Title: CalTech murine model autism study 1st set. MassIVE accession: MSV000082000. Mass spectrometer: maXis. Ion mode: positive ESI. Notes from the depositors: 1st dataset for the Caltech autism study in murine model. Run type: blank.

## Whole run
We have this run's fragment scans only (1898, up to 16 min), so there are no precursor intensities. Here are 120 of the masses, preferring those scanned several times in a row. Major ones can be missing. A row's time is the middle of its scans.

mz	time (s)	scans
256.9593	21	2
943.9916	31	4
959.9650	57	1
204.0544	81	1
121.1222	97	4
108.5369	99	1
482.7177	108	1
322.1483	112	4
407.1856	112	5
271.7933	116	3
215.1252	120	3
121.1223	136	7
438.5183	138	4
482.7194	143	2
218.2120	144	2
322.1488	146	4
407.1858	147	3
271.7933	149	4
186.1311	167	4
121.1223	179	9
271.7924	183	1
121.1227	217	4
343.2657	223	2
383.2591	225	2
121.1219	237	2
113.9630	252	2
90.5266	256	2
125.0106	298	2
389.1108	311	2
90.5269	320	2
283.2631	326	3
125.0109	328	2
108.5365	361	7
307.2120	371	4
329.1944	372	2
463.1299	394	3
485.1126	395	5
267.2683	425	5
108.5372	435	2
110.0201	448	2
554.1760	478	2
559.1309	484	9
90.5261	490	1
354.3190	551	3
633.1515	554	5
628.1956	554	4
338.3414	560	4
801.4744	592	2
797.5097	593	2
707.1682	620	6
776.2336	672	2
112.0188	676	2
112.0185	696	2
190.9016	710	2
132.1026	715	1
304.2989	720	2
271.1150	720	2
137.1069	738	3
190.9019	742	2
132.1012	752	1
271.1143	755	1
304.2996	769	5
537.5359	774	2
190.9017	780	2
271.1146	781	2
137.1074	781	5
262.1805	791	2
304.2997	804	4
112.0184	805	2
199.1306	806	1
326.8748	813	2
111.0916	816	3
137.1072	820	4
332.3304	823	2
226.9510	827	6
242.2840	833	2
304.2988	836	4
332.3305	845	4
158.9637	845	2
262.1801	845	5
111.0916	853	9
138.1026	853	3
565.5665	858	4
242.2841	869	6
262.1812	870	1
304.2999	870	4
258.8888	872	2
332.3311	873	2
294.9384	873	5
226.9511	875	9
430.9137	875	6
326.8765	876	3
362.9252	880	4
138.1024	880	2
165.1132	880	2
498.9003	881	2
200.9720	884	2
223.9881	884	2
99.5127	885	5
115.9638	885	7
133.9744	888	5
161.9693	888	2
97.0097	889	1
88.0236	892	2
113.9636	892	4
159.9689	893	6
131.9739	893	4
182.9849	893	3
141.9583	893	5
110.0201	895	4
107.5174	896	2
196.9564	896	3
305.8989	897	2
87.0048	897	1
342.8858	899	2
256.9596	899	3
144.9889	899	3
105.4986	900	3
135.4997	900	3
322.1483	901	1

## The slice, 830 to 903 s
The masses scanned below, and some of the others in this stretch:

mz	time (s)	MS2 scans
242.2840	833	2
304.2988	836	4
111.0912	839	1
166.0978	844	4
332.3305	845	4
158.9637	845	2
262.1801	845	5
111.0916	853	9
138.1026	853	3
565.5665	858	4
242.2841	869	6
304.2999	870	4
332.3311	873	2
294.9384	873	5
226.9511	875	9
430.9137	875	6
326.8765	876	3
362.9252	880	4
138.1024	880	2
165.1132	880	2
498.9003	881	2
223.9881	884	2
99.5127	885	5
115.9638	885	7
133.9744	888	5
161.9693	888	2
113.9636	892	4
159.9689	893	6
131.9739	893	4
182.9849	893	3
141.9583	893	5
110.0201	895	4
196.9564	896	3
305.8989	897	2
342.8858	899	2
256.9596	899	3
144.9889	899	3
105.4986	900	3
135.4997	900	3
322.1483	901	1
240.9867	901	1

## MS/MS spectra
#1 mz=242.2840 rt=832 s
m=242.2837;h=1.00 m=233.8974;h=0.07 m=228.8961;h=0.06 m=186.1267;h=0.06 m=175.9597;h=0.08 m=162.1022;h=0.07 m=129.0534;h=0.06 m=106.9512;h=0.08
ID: The ion is C16H36N+.

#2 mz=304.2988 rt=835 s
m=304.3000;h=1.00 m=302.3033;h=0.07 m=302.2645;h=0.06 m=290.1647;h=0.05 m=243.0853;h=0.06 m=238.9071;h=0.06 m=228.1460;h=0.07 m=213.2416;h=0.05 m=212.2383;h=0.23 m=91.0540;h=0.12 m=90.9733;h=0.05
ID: The ion is C21H38N+.

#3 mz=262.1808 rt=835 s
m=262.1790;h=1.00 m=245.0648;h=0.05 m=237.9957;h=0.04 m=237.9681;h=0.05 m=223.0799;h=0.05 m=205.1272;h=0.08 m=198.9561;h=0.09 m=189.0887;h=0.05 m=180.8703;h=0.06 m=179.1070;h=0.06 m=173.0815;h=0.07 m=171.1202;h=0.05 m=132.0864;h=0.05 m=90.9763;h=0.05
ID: Tentative composition C16H24NO2+. A better scan would help confirm this.

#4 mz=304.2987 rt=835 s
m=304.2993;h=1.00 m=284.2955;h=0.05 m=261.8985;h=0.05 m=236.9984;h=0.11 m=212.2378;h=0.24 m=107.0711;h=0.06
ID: The ion is C21H38N+.

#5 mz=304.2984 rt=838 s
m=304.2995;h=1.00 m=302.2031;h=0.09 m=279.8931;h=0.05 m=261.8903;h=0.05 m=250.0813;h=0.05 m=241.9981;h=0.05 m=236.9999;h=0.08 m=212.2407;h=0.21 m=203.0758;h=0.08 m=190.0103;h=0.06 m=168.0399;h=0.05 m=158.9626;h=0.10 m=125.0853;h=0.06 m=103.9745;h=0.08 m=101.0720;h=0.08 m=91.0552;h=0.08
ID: Tentative composition C21H38N+.

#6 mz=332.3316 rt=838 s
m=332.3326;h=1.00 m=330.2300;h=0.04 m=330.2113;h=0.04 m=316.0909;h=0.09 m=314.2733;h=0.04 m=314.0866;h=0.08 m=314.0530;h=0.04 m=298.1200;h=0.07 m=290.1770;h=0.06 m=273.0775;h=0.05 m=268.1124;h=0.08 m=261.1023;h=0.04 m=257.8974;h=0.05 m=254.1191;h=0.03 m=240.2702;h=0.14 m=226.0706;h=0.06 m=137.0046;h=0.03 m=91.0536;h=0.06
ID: The ion is C23H42N+.

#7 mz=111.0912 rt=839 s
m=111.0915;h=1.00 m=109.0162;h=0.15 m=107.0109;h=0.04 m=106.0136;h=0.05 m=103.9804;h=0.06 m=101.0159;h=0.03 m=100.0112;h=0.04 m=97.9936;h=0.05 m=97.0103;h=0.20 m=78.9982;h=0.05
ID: Tentative composition C6H11N2+. A better scan would help confirm this.

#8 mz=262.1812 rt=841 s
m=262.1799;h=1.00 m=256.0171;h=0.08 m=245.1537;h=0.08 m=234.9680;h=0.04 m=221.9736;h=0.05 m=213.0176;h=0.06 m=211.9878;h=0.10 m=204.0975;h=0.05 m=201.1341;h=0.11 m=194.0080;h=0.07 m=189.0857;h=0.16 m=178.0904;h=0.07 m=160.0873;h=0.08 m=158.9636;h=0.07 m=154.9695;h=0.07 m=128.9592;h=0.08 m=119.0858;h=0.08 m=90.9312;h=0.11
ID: Tentative composition C16H24NO2+. A better scan would help confirm this.

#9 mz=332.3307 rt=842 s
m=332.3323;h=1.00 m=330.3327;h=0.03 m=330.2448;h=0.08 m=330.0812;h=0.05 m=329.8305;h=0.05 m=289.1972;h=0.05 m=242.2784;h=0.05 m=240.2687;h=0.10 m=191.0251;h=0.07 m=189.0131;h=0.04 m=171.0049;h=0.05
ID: [M]+ of C23H42N; a weak lead is Benzyl-dimethyl-tetradecylammonium, CCCCCCCCCCCCCC[N+](C)(C)Cc1ccccc1 or something close to it.

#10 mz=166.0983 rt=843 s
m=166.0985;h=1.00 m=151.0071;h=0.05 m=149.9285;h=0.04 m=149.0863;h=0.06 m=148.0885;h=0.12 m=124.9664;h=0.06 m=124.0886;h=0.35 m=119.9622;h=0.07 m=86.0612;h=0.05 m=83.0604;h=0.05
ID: Precursor loses H2O to 148.0885, C2H2O to 124.0886. Fragments with one fitting formula: 83.0604 C4H7N2+.

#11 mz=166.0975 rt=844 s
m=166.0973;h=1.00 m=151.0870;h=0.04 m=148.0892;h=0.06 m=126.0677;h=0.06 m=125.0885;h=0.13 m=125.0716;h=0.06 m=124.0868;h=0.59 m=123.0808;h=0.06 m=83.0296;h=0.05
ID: Ion C8H12N3O+, likely [M+H]+ of C8H11N3O; structure open.
Assigned peaks: 124.0868: C6H10N3+ (loss of C2H2O) | 125.0716: C6H9N2O+ (loss of C2H3N) | 166.0973: precursor
Possible structures for C8H11N3O [M+H]+ (probability): 0.05 N-(4,6-dimethylpyrimidin-2-yl)acetamide, CC(=O)Nc1nc(C)cc(C)n1 | 0.05 N-(2,5-dimethylpyrimidin-4-yl)acetamide, CC(=O)Nc1nc(C)ncc1C (in silico) | 0.90 none of these

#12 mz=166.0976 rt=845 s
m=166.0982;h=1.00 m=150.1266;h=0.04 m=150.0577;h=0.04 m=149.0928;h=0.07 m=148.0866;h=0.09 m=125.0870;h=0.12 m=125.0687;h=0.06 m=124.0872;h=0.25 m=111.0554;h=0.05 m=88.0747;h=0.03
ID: Tentative composition C8H12N3O+. A better scan would help confirm this.
Assigned peaks: 88.0747: C4H10NO+ (loss of C4H2N2) | 111.0554: C5H7N2O+ (loss of C3H5N) | 124.0872: C6H10N3+ (loss of C2H2O) | 148.0866: C8H10N3+ (loss of H2O) | 166.0982: precursor
Possible structures for C8H11N3O [M+H]+ (probability): 0.06 N-(2,5-dimethylpyrimidin-4-yl)acetamide, CC(=O)Nc1nc(C)ncc1C (in silico) | 0.03 CC(=O)Nc1cnc(C)nc1C (in silico) | 0.03 CC(=O)Nc1nc(C)cnc1C (in silico) | 0.88 none of these

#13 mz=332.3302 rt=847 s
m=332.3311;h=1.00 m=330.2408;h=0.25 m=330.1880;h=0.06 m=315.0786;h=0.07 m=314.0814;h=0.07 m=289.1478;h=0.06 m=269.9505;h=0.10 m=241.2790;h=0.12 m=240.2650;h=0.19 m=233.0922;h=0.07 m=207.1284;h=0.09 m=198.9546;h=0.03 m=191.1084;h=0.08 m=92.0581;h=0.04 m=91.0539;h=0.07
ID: The ion is C23H42N+.

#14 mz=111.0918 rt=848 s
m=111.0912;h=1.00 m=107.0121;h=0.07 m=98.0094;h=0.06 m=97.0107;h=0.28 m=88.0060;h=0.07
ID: Tentative composition C6H11N2+. A better scan would help confirm this.

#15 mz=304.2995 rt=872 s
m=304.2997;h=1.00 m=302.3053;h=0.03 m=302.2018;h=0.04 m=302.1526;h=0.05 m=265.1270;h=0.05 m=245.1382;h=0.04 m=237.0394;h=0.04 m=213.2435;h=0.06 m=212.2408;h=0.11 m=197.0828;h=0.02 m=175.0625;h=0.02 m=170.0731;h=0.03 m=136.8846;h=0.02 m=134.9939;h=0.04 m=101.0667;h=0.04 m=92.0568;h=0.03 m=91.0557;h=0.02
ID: The ion is C21H38N+.

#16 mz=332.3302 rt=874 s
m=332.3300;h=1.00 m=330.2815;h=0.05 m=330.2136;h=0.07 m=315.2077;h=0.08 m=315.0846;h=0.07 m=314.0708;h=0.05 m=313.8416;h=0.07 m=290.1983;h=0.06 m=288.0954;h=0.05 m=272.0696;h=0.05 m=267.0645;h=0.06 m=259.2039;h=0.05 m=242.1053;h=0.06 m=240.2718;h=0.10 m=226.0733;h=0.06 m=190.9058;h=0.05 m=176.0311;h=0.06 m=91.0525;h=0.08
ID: The ion is C23H42N+.

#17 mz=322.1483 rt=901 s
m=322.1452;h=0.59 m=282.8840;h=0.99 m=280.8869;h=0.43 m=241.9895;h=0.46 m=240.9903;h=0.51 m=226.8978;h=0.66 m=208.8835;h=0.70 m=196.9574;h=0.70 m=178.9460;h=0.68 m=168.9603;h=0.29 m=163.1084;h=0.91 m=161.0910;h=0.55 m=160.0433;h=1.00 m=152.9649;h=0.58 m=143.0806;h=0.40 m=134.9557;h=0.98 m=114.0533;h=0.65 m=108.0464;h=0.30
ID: Fragments with one fitting formula: 161.0910 C6H13N2O3+, 143.0806 C6H11N2O2+.

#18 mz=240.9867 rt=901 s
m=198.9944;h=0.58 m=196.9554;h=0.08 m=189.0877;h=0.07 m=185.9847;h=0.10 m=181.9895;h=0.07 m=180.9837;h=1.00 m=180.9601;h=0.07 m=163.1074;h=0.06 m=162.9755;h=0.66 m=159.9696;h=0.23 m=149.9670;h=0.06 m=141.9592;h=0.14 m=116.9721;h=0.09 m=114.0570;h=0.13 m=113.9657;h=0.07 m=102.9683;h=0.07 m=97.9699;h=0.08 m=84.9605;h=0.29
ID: Reads as inorganic or metal-containing ion. A better scan would help confirm this.

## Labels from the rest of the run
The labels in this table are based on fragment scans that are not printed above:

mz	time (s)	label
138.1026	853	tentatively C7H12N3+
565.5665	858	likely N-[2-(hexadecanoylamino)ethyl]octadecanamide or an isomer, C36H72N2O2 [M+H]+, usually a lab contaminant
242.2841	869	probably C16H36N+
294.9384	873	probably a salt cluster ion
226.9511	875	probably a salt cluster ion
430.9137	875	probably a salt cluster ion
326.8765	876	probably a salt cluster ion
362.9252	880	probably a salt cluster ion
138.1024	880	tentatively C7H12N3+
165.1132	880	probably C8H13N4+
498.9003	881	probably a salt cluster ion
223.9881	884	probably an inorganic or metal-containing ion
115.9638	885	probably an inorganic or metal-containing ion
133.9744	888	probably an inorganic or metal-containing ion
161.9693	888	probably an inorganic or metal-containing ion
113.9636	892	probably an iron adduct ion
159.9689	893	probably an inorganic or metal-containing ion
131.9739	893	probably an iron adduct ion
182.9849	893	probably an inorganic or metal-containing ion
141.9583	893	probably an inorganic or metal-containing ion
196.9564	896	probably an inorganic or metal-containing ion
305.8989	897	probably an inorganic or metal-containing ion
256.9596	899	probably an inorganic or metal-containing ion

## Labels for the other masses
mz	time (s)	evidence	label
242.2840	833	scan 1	probably C16H36N+
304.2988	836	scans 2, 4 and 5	probably C21H38N+
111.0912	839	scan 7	tentatively C6H11N2+
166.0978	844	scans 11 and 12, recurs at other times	probably C8H11N3O [M+H]+ (perhaps background, or a peak's tail)
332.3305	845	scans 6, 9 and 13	tentatively Benzyl-dimethyl-tetradecylammonium or an isomer, C23H42N [M]+, usually a lab contaminant
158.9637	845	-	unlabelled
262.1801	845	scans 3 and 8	tentatively C16H24NO2+
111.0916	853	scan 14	tentatively C6H11N2+
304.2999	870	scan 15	probably C21H38N+
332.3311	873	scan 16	probably C23H42N+
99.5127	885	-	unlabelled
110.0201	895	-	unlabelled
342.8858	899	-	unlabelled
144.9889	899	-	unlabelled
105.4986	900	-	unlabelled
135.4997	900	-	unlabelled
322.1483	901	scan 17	unlabelled
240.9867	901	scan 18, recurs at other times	probably an inorganic or metal-containing ion (perhaps background, or a peak's tail)